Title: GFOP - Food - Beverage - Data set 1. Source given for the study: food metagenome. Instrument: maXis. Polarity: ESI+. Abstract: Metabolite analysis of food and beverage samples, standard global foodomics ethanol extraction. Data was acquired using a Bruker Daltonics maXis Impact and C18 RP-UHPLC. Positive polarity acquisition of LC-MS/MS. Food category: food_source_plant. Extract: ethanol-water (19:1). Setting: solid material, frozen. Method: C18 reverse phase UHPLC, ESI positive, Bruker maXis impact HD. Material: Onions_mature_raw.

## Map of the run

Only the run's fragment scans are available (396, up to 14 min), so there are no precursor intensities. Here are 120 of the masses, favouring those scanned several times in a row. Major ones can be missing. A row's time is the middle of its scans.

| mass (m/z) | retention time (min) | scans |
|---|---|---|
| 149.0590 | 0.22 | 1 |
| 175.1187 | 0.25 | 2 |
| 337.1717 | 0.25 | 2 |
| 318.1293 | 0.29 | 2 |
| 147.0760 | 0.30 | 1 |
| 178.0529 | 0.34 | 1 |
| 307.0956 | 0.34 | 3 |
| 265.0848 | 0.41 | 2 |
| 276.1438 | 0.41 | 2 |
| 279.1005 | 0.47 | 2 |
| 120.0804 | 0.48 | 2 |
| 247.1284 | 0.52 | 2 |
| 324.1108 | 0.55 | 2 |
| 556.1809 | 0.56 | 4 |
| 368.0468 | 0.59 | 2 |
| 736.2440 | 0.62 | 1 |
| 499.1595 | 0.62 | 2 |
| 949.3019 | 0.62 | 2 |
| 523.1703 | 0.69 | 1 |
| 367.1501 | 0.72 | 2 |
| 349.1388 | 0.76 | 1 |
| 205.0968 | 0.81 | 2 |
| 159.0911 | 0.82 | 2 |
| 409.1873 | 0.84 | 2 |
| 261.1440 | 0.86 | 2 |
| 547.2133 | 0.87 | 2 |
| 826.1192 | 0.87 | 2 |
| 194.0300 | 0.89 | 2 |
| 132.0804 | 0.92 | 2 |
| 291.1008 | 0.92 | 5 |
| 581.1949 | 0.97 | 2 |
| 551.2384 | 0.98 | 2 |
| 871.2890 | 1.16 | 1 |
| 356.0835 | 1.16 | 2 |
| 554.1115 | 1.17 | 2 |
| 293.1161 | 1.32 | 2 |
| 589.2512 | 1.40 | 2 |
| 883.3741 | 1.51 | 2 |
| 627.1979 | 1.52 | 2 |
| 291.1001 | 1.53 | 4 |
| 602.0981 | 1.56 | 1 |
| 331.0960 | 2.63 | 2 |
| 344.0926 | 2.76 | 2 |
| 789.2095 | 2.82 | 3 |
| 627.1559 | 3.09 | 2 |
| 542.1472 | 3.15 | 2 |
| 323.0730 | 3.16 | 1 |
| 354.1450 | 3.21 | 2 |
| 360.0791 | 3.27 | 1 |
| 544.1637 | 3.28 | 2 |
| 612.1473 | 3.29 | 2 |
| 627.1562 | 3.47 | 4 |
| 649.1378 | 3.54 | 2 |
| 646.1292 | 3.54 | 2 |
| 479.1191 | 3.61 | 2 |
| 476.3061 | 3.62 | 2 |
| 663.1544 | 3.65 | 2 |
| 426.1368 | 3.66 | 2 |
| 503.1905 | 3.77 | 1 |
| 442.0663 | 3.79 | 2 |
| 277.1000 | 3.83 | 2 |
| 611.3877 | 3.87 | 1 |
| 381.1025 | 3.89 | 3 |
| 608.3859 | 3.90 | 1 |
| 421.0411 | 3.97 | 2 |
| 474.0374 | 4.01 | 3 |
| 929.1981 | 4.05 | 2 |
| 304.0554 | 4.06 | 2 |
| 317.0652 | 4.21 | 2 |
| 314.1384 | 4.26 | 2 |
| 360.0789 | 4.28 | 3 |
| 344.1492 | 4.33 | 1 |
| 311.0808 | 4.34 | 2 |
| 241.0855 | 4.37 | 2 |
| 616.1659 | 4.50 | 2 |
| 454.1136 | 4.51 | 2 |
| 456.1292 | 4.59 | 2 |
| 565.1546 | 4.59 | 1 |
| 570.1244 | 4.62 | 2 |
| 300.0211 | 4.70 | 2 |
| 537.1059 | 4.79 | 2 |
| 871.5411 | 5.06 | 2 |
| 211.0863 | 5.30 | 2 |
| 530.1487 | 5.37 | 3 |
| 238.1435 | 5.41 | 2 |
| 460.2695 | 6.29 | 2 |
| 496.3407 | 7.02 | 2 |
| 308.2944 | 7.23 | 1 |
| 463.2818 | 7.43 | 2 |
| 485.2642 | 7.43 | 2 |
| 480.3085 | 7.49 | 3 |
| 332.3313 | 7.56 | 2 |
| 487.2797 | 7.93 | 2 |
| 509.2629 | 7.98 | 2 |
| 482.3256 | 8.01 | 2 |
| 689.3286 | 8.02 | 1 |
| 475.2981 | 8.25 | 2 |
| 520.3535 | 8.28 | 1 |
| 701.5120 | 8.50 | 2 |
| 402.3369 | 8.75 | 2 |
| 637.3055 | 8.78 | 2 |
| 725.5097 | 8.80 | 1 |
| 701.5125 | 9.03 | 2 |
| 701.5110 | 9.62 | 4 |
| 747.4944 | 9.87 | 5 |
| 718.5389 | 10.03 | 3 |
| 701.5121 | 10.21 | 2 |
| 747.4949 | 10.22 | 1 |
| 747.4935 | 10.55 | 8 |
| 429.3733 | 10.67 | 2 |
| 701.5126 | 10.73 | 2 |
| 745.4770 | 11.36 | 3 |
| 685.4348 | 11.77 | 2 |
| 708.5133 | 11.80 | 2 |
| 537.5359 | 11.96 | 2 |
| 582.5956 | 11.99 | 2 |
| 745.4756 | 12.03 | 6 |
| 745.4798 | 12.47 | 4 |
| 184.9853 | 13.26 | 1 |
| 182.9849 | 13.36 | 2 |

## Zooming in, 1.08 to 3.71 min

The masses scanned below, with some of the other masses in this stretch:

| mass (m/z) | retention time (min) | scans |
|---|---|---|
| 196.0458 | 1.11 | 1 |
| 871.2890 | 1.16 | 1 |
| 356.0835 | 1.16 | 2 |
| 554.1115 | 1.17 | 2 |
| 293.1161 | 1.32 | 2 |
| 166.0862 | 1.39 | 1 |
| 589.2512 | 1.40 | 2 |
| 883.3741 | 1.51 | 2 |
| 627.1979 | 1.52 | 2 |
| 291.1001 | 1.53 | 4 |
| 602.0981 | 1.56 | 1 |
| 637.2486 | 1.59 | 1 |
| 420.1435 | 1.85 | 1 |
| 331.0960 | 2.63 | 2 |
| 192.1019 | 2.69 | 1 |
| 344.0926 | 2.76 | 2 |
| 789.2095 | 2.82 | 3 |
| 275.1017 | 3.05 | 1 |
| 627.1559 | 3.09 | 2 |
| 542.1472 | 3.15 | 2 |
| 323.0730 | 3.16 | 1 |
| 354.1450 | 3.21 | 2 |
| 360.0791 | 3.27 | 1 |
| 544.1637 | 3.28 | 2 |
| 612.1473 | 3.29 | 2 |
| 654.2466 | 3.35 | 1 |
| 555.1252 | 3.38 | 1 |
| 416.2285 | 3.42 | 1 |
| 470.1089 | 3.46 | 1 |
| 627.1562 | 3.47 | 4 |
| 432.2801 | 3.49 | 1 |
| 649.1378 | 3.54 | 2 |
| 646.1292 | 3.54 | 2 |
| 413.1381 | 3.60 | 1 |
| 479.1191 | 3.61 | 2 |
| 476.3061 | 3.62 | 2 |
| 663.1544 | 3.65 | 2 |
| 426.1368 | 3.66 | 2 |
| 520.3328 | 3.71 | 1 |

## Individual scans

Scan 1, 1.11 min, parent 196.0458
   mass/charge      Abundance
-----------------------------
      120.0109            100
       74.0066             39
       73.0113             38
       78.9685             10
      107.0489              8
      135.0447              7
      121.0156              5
Ranked ion formulas (unconfirmed): C6H14NO2S2+ 0.54. Top candidate: [M+H]+ of C6H13NO2S2. Assuming C6H14NO2S2+: fragment formulas: 120.0109 C3H6NO2S+, 74.0066 C2H4NS+, 73.0113 C3H5S+.

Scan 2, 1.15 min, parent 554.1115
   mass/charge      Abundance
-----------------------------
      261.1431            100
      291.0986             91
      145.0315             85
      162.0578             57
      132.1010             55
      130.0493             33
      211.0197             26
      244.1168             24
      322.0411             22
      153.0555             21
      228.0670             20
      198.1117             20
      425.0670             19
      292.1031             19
Neutral losses: C5H7NO3 to 425.0670. Low-mass fragments fit 130.0493 C5H8NO3+.

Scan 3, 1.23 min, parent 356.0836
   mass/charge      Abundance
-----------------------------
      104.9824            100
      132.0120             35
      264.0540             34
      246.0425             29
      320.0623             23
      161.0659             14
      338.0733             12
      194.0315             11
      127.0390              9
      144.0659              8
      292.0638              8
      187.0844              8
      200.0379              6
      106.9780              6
Neutral losses: H2O to 338.0733, 2 H2O to 320.0623, C6H10O5 to 194.0315. Low-mass fragments fit 144.0659 C6H10NO3+, 127.0390 C6H7O3+.

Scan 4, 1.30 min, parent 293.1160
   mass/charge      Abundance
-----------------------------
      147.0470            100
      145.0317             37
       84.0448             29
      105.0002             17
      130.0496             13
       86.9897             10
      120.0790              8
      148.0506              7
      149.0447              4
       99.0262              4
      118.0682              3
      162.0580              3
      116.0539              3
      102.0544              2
[M+H]+ of C11H20N2O5S, probably CCCSCC(NC(=O)CCC(N)C(=O)O)C(=O)O. Estimated probability 0.73.
Possible structures for C11H20N2O5S [M+H]+ (probability): CCCSCC(NC(=O)CCC(N)C(=O)O)C(=O)O (0.73) | none of these (0.27)
Peaks: 149.0447: C5H9O5+ (loss of C6H12N2S) | 147.0470: C6H11O2S+ (*C(CSCCC)C(=O)O) | 145.0317: C6H9O2S+ (loss of C5H12N2O3) | 130.0496: C5H8NO3+ (*C(=O)CCC(N)C(=O)O) | 105.0002: C3H5O2S+ (loss of C8H16N2O3) | 86.9897: C3H3OS+ | 84.0448: C4H6NO+

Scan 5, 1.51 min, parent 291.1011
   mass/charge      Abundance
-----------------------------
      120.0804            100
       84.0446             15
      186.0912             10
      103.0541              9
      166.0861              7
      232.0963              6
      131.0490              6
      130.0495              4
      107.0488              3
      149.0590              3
Low-mass fragments fit 120.0804 C8H10N+, 103.0541 C8H7+, 84.0446 C4H6NO+.

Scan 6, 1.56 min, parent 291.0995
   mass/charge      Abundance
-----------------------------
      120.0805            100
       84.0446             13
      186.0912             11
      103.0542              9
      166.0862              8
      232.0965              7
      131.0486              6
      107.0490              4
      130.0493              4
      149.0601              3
Low-mass fragments fit 120.0805 C8H10N+, 103.0542 C8H7+, 84.0446 C4H6NO+.

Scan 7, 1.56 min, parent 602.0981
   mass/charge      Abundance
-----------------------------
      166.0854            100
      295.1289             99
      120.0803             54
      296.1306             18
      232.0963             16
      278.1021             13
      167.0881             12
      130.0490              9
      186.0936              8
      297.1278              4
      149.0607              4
Low-mass fragments fit 130.0490 C5H8NO3+, 120.0803 C8H10N+.

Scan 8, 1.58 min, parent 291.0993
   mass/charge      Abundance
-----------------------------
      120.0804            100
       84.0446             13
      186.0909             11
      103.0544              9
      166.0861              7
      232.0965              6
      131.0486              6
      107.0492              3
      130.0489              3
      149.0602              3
Low-mass fragments fit 120.0804 C8H10N+, 103.0544 C8H7+, 84.0446 C4H6NO+.

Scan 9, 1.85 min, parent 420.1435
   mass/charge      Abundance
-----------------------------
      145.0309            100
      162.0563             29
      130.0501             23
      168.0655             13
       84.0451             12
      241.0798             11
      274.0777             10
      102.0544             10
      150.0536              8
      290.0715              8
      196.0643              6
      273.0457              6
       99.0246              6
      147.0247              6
Ion C16H26N3O8S+, likely [M+H]+ of C16H25N3O8S; structure open. Estimated probability 0.97. Likely class: Carboxylic acids and derivatives.
Possible structures for C16H25N3O8S [M+H]+ (probability): C=CCSCC(NC(=O)CCC(NC(=O)CCC(N)C(=O)O)C(=O)O)C(=O)O (in silico) (0.22) | none of these (0.78)
Peaks: 241.0798: C14H13N2S+ | 196.0643: C6H14NO4S+ | 168.0655: C8H10NO3+ | 150.0536: C8H8NO2+ | 145.0309: C6H9O2S+ | 130.0501: C5H8NO3+ | 102.0544: C4H8NO2+ | 84.0451: C4H6NO+

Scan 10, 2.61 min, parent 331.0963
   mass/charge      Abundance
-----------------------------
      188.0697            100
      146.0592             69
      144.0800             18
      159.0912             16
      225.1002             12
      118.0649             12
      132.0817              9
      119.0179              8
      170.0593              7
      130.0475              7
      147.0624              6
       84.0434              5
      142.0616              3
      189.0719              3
Low-mass fragments fit 159.0912 C10H11N2+, 144.0800 C10H10N+, 118.0649 C8H8N+.

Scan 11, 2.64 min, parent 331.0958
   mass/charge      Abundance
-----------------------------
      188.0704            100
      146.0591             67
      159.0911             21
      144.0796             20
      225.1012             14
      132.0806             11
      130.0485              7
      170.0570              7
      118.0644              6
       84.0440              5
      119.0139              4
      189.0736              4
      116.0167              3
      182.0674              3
Ranked ion formulas (unconfirmed): C13H19N2O6S+ 0.16. Low-mass fragments fit 159.0911 C10H11N2+, 132.0806 C9H10N+, 118.0644 C8H8N+, 84.0440 C4H6NO+.

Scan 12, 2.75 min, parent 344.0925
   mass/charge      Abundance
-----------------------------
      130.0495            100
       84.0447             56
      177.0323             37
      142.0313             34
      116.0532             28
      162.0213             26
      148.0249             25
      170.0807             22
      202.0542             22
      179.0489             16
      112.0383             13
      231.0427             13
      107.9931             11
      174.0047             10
Low-mass fragments fit 130.0495 C5H8NO3+, 112.0383 C5H6NO2+, 84.0447 C4H6NO+.

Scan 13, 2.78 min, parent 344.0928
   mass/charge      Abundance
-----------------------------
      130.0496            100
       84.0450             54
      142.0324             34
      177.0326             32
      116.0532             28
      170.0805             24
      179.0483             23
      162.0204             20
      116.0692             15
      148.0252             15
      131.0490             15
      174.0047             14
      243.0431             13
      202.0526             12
Low-mass fragments fit 130.0496 C5H8NO3+, 84.0450 C4H6NO+.

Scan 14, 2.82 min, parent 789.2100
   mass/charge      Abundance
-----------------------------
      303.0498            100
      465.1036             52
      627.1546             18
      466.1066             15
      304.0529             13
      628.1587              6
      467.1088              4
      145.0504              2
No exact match. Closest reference: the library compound, CC1OC(OCC2OC(Oc3c(-c4ccc(O)c(O)c4)oc4cc(OC5OC(CO)C(O)C(O)C5O)cc(O)c4c3=O)C(O)C(O)C2O)C(O)C(O)C1O ([M+H]+ 773.2135), shifted by +15.9949 (+O). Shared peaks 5, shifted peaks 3. So [M+H]+ of C33H40O22. Most simply an extra oxygen (hydroxylated or oxidized form), position undetermined. The link is tentative.
Peaks: 627.1546: C27H31O17+ (loss of C6H10O5) | 465.1036: C21H21O12+ | 303.0498: C15H11O7+

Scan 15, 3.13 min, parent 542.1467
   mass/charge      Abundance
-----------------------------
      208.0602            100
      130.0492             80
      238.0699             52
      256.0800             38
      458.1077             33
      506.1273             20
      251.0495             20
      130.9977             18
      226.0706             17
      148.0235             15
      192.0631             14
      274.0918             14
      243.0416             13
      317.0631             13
Ranked ion formulas (unconfirmed): C27H28NO9S+ 0.48. Neutral losses: 2 H2O to 506.1273. Low-mass fragments fit 130.0492 C5H8NO3+.

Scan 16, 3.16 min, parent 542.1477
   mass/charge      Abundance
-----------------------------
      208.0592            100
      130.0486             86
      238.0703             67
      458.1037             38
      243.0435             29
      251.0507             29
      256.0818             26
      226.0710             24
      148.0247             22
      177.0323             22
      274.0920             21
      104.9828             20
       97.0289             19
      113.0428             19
Low-mass fragments fit 97.0289 C5H5O2+.

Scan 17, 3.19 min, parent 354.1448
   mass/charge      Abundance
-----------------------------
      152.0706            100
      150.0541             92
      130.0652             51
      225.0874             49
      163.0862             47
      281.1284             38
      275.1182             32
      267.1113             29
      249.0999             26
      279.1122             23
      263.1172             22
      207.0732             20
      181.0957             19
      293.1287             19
Ion C19H20N3O4+, likely [M+H]+ of C19H19N3O4; structure open. Estimated probability 0.85.
Possible structures for C19H19N3O4 [M+H]+ (probability): Cc1ncc(CO)c(C2NC(C(=O)O)Cc3c2[nH]c2ccccc32)c1O (0.46) | Cc1ncc(CO)c(C=NC(Cc2c[nH]c3ccccc23)C(=O)O)c1O (0.09) | O=C(O)C1=CC(=CC=NC(Cc2c[nH]c3ccccc23)C(=O)O)CCN1 (0.03) | none of these (0.42)
Peaks: 293.1287: C18H17N2O2+ (loss of CH3NO2) | 281.1284: C17H17N2O2+ (loss of C2H3NO2) | 279.1122: C17H15N2O2+ (loss of C2H5NO2) | 275.1182: C18H15N2O+ (loss of CH5NO3) | 267.1113: C16H15N2O2+ (loss of C3H5NO2) | 263.1172: C17H15N2O+ (loss of C2H5NO3) | 249.0999: C13H15NO4+• | 225.0874: C10H13N2O4+ (loss of C9H7N) | 181.0957: C9H13N2O2+ (loss of C10H7NO2) | 163.0862: C9H11N2O+ (loss of C10H9NO3) | 152.0706: C8H10NO2+ | 150.0541: C8H8NO2+ | 130.0652: C9H8N+

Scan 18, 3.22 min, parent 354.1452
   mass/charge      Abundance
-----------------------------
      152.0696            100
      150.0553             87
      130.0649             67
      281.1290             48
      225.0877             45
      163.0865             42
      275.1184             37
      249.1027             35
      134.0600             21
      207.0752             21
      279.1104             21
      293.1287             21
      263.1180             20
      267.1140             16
Ion C19H20N3O4+, likely [M+H]+ of C19H19N3O4; structure open. Estimated probability 0.86.
Possible structures for C19H19N3O4 [M+H]+ (probability): Cc1ncc(CO)c(C2NC(C(=O)O)Cc3c2[nH]c2ccccc32)c1O (0.46) | Cc1ncc(CO)c(C=NC(Cc2c[nH]c3ccccc23)C(=O)O)c1O (0.09) | O=C(O)C1=CC(=CC=NC(Cc2c[nH]c3ccccc23)C(=O)O)CCN1 (0.03) | none of these (0.42)
Peaks: 293.1287: C18H17N2O2+ (loss of CH3NO2) | 281.1290: C17H17N2O2+ (loss of C2H3NO2) | 275.1184: C18H15N2O+ (loss of CH5NO3) | 267.1140: C16H15N2O2+ (loss of C3H5NO2) | 263.1180: C17H15N2O+ (loss of C2H5NO3) | 249.1027: C16H13N2O+ (loss of C3H7NO3) | 225.0877: C10H13N2O4+ (loss of C9H7N) | 207.0752: C10H11N2O3+ (loss of C9H9NO) | 163.0865: C9H11N2O+ (loss of C10H9NO3) | 152.0696: C8H10NO2+ | 150.0553: C8H8NO2+ | 134.0600: C8H8NO+ | 130.0649: C9H8N+

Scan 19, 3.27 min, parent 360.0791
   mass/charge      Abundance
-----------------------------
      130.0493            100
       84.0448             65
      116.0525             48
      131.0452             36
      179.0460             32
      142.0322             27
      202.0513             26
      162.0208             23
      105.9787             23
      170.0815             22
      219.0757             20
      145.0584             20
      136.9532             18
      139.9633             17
Low-mass fragments fit 170.0815 C8H12NO3+, 130.0493 C5H8NO3+, 84.0448 C4H6NO+.

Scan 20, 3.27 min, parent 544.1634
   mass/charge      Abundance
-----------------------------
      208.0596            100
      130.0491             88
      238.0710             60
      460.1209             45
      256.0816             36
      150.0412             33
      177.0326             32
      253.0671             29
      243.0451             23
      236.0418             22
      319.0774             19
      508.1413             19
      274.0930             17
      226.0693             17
Neutral losses: 2 H2O to 508.1413. Low-mass fragments fit 130.0491 C5H8NO3+.

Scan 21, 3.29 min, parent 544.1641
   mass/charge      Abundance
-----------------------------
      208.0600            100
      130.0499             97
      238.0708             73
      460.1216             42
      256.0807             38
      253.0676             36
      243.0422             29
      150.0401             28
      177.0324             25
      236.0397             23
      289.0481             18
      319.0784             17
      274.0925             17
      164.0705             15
Ranked ion formulas (unconfirmed): C21H31NNaO14+ 0.61; C27H30NO9S+ 0.33. Top candidate: [M+Na]+ of C21H31NO14. Assuming C21H31NNaO14+: assigned product ions: 319.0784 C14H16NaO7+, 274.0925 C11H16NO7+, 256.0807 C11H14NO6+, 253.0676 C10H14NaO6+, 238.0708 C11H12NO5+, 236.0397 C7H10NO8+, 208.0600 C10H10NO4+, 164.0705 C9H10NO2+, 150.0401 C4H8NO5+, 130.0499 C5H8NO3+.

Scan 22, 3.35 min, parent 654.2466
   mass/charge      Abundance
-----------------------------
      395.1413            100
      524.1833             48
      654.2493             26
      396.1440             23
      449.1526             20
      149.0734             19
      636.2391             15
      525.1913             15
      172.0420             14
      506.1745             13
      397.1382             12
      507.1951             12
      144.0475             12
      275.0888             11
Best formula C32H34F3N7O3S as [M+H]+; not identified further.
Peaks: 654.2493: C32H35F3N7O3S+ (precursor) | 636.2391: C32H33F3N7O2S+ (loss of H2O) | 149.0734: C5H13N2OS+ | 144.0475: C6H10NOS+

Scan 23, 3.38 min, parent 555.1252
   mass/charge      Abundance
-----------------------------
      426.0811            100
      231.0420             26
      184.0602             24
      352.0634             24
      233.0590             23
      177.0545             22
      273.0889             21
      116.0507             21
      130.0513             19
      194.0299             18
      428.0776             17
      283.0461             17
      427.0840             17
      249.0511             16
Neutral losses: C5H7NO3 to 426.0811.

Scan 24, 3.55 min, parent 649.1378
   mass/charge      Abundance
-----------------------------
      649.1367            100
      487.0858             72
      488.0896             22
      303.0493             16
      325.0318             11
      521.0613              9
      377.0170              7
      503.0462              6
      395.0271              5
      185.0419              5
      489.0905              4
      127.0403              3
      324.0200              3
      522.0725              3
[M+Na]+ of C27H30O17; a weak lead is q-Gal-glu, O=c1c(OC2OC(CO)C(O)C(O)C2O)c(-c2ccc(O)c(O)c2)oc2cc(OC3OC(CO)C(O)C(O)C3O)cc(O)c12 or something close to it. Estimated probability 0.52.
Possible structures for C27H30O17 [M+Na]+ (probability): q-Gal-glu, O=c1c(OC2OC(CO)C(O)C(O)C2O)c(-c2ccc(O)c(O)c2)oc2cc(OC3OC(CO)C(O)C(O)C3O)cc(O)c12 (0.10) | none of these (0.90)
Peaks: 649.1367: C27H30NaO17+ (precursor) | 325.0318: C15H10NaO7+ | 303.0493: C15H11O7+ | 185.0419: C6H10NaO5+

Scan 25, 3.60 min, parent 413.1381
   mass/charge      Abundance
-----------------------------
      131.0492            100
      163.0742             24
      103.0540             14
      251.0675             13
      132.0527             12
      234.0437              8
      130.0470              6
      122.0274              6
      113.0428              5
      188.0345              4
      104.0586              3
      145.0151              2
Level 2: C18H24N2O7S | [M+H]+ | COc1cc(C=CCNC(CCC(=O)NC(CS)C(=O)O)C(=O)O)ccc1O.
Peaks: 251.0675: C8H15N2O5S+ (*NC(CCC(=O)NC(CS)C(=O)O)C(=O)O) | 234.0437: C8H12NO5S+ (*C(CCC(=O)NC(CS)C(=O)O)C(=O)O) | 188.0345: C10H6NO3+ | 163.0742: C10H11O2+ (*CC=Cc1ccc(O)c(OC)c1) | 131.0492: C9H7O+ | 122.0274: C3H8NO2S+ | 103.0540: C8H7+

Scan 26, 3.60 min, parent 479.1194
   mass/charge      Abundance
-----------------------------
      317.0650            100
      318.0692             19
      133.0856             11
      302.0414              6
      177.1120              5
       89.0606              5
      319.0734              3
Ion formula C22H23O12+; adduct and structure open. Estimated probability 1.00. Likely class: Flavonoids.
Peaks: 317.0650: C16H13O7+ (loss of C6H10O5) | 133.0856: C6H13O3+ | 89.0606: C4H9O2+

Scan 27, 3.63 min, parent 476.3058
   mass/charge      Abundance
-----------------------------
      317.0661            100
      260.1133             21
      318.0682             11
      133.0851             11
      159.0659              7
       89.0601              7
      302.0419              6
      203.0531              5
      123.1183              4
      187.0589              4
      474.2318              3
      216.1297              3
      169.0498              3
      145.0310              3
Ion formula C20H46NO11+; adduct and structure open. Some main peaks are unassigned, so the spectrum may be mixed.

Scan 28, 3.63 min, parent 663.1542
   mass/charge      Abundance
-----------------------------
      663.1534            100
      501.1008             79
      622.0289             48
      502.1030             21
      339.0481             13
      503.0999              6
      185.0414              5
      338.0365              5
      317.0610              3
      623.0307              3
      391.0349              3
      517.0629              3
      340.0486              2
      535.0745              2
[M+Na]+ of C28H32O17: Isorhamnetin-3,7-di-O-glucoside, COc1cc(-c2oc3cc(OC4OC(CO)C(O)C(O)C4O)cc(O)c3c(=O)c2OC2OC(CO)C(O)C(O)C2O)ccc1O, or an isomer much like it. Estimated probability 0.94. Likely class: Flavonoids.
Possible structures for C28H32O17 [M+Na]+ (probability): Isorhamnetin-3,7-di-O-glucoside, COc1cc(-c2oc3cc(OC4OC(CO)C(O)C(O)C4O)cc(O)c3c(=O)c2OC2OC(CO)C(O)C(O)C2O)ccc1O (0.10) | COc1ccc(-c2cc(=O)c3c(O)c(OC4OC(CO)C(O)C(O)C4O)c(O)c(OC4OC(CO)C(O)C(O)C4O)c3o2)cc1 (0.05) | COc1cc(-c2oc3cc(O)cc(O)c3c(=O)c2OC2OC(CO)C(O)C(O)C2O)ccc1OC1OC(CO)C(O)C(O)C1O (0.04) | none of these (0.81)
Peaks: 663.1534: C28H32NaO17+ (precursor) | 185.0414: C6H10NaO5+

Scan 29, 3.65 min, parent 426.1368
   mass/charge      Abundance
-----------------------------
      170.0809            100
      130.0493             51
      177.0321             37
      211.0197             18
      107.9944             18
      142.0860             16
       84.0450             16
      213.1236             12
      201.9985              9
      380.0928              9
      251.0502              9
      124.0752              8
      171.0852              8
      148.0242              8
Low-mass fragments fit 130.0493 C5H8NO3+, 84.0450 C4H6NO+.

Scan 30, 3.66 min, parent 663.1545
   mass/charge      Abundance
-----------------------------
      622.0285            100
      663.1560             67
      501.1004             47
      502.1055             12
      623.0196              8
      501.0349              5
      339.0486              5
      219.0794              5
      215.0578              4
Ion formula C28H32NaO17+; adduct and structure open.

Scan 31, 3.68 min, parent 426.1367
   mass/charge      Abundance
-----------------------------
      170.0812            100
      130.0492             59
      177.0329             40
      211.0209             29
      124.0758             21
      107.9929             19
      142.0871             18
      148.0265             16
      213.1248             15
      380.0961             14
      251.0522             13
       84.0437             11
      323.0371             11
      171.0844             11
Neutral losses: C2H6O to 380.0961. Low-mass fragments fit 170.0812 C8H12NO3+, 130.0492 C5H8NO3+, 124.0758 C7H10NO+, 84.0437 C4H6NO+.

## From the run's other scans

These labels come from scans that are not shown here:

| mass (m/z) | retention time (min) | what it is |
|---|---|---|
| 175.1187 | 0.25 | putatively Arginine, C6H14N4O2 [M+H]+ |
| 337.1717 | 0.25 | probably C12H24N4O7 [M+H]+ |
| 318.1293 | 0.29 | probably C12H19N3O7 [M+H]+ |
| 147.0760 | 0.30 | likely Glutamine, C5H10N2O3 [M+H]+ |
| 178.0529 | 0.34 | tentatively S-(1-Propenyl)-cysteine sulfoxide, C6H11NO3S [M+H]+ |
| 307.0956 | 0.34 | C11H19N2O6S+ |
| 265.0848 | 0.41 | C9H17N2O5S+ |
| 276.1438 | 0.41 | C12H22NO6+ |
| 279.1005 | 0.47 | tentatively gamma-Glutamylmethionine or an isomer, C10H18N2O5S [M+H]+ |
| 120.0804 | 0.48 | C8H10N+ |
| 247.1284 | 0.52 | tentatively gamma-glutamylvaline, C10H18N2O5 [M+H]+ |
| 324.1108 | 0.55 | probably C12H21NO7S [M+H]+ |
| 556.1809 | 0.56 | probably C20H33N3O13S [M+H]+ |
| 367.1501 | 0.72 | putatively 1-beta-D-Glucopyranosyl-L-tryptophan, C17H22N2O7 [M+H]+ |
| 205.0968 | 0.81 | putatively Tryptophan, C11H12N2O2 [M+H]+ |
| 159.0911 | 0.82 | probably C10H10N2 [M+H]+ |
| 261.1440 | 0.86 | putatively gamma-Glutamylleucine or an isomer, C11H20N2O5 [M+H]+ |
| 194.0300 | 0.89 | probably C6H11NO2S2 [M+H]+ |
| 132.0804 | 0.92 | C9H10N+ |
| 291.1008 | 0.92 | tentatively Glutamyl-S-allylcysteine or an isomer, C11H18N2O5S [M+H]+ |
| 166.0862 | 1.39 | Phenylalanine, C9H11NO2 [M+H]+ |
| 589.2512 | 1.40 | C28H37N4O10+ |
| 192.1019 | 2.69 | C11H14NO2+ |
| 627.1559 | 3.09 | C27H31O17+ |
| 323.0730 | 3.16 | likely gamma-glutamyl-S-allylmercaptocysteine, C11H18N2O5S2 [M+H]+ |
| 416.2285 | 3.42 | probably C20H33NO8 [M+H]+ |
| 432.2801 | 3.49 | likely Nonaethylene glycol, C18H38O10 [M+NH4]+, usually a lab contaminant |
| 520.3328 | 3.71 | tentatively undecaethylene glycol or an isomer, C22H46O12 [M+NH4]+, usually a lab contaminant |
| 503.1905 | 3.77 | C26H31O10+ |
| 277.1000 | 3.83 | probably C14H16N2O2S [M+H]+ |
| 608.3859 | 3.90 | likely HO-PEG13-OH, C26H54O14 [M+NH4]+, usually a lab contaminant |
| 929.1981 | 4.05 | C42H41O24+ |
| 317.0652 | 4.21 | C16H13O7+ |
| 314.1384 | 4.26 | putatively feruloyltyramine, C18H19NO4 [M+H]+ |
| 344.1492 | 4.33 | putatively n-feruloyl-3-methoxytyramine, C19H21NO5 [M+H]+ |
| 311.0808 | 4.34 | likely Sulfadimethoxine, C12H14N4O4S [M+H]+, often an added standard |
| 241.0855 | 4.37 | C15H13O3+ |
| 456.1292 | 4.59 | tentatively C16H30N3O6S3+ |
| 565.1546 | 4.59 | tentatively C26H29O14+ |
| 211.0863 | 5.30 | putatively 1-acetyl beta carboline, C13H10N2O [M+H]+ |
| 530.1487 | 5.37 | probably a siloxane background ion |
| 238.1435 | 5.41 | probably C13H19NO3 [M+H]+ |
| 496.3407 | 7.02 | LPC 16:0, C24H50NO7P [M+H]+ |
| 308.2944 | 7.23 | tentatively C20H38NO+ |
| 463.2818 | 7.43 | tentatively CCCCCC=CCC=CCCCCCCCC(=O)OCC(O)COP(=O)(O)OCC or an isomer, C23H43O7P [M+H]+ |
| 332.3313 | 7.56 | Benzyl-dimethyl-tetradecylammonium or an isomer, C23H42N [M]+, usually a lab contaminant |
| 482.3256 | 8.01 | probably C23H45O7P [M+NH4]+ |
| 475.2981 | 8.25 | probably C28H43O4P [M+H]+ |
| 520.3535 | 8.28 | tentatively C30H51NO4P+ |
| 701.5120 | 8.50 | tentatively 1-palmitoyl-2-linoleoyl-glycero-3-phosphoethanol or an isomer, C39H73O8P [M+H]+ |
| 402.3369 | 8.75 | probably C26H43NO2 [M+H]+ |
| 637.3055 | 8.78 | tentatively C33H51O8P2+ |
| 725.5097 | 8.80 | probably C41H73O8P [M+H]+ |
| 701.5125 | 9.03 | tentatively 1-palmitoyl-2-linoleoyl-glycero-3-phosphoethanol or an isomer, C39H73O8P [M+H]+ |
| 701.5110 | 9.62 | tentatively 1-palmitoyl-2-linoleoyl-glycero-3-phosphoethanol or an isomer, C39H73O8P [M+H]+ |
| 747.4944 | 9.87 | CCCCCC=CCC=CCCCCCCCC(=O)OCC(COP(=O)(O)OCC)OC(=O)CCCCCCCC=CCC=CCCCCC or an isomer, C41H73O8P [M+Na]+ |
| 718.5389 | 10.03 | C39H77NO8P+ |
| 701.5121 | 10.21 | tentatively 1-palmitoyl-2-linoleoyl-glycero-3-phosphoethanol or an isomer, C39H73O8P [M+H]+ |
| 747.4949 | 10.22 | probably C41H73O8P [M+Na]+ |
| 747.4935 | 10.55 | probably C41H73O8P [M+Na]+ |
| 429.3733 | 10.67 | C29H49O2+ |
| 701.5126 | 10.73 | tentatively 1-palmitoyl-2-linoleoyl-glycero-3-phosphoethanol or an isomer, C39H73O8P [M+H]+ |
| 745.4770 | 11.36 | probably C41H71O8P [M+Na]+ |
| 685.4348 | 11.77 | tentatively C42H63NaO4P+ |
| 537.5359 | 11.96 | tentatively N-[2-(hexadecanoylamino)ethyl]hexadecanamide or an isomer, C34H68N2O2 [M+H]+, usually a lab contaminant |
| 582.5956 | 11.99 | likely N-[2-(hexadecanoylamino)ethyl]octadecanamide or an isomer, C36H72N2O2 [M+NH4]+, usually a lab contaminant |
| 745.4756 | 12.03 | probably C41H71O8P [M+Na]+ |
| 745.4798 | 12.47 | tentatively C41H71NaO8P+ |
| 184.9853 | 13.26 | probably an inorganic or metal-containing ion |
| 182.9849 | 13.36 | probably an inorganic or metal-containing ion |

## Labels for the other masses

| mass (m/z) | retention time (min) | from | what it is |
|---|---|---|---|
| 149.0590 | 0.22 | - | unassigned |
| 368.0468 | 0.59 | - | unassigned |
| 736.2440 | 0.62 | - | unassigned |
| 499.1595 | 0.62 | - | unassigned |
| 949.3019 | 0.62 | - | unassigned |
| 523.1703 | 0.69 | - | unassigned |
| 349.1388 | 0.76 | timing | probably [M+H-H2O]+ of the molecule that gives 367.1501 (putatively 1-beta-D-Glucopyranosyl-L-tryptophan) |
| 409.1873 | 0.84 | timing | probably [2M+H]+ of the molecule that gives 205.0968 (putatively Tryptophan) |
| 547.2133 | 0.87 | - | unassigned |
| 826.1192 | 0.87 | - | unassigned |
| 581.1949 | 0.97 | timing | probably [2M+H]+ of the molecule that gives 291.1008 (tentatively Glutamyl-S-allylcysteine or an isomer) |
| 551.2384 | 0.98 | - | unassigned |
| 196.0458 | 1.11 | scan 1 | unassigned |
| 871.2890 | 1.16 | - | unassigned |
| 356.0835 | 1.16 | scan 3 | unassigned |
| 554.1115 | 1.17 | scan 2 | unassigned |
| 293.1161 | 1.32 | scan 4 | likely CCCSCC(NC(=O)CCC(N)C(=O)O)C(=O)O, C11H20N2O5S [M+H]+ |
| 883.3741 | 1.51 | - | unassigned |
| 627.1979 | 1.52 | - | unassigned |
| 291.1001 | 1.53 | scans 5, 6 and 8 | unassigned |
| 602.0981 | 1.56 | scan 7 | unassigned |
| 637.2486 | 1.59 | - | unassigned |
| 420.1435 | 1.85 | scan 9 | probably C16H25N3O8S [M+H]+ |
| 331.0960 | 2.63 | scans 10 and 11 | unassigned |
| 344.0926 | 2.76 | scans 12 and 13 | unassigned |
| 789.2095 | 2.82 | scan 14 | probably C33H40O22 [M+H]+ |
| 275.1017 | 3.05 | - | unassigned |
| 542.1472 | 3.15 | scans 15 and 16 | unassigned |
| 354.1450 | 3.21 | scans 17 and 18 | probably C19H19N3O4 [M+H]+ |
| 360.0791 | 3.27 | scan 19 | unassigned |
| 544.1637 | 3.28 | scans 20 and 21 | unassigned |
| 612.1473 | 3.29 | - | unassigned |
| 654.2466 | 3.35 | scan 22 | probably C32H34F3N7O3S [M+H]+ |
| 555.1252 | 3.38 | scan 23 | unassigned |
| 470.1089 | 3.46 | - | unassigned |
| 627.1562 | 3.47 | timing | probably [M+H]+ of the molecule that gives 649.1378 (tentatively q-Gal-glu or an isomer) |
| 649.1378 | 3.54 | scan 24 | tentatively q-Gal-glu or an isomer, C27H30O17 [M+Na]+ |
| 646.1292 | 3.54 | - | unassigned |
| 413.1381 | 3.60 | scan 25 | putatively COc1cc(C=CCNC(CCC(=O)NC(CS)C(=O)O)C(=O)O)ccc1O, C18H24N2O7S [M+H]+ |
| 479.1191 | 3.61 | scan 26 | C22H23O12+ |
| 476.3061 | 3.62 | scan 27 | probably C20H46NO11+ (the spectrum may be mixed) |
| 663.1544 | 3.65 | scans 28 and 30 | Isorhamnetin-3,7-di-O-glucoside or an isomer, C28H32O17 [M+Na]+ |
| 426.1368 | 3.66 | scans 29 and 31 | unassigned |
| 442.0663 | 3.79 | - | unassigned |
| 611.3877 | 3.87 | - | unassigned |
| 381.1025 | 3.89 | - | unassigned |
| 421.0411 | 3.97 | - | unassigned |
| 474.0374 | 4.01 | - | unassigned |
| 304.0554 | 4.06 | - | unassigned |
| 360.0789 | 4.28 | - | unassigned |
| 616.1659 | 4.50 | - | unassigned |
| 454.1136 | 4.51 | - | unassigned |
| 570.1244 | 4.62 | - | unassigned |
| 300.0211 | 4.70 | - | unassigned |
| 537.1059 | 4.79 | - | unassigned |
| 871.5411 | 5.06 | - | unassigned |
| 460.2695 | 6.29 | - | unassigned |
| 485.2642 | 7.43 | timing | probably [M+Na]+ of the molecule that gives 463.2818 (tentatively CCCCCC=CCC=CCCCCCCCC(=O)OCC(O)COP(=O)(O)OCC or an isomer) |
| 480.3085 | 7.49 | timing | probably [M+NH4]+ of the molecule that gives 463.2818 (tentatively CCCCCC=CCC=CCCCCCCCC(=O)OCC(O)COP(=O)(O)OCC or an isomer) |
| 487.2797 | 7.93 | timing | probably [M+Na]+ of the molecule that gives 482.3256 (C23H45O7P) |
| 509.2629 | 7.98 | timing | probably [M+2Na-H]+ of the molecule that gives 482.3256 (C23H45O7P) |
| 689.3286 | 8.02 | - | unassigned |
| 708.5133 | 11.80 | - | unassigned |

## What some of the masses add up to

- At 0.72 min, 2 masses probably come from one molecule, putatively 1-beta-D-Glucopyranosyl-L-tryptophan (C17H22N2O7): 367.1501 [M+H]+ and 349.1388 [M+H-H2O]+.
- At 0.81 min, 2 masses probably come from one molecule, putatively Tryptophan (C11H12N2O2): 205.0968 [M+H]+ and 409.1873 [2M+H]+.
- At 0.92 min, 2 masses probably come from one molecule, tentatively Glutamyl-S-allylcysteine or an isomer (C11H18N2O5S): 291.1008 [M+H]+ and 581.1949 [2M+H]+.
- At 3.54 min, 2 masses probably come from one molecule, tentatively q-Gal-glu or an isomer (C27H30O17): 649.1378 [M+Na]+ and 627.1562 [M+H]+.
- At 7.43 min, 3 masses probably come from one molecule, tentatively CCCCCC=CCC=CCCCCCCCC(=O)OCC(O)COP(=O)(O)OCC or an isomer (C23H43O7P): 463.2818 [M+H]+, 485.2642 [M+Na]+ and 480.3085 [M+NH4]+.
- At 8.01 min, 3 masses probably come from one molecule, C23H45O7P: 482.3256 [M+NH4]+, 487.2797 [M+Na]+ and 509.2629 [M+2Na-H]+.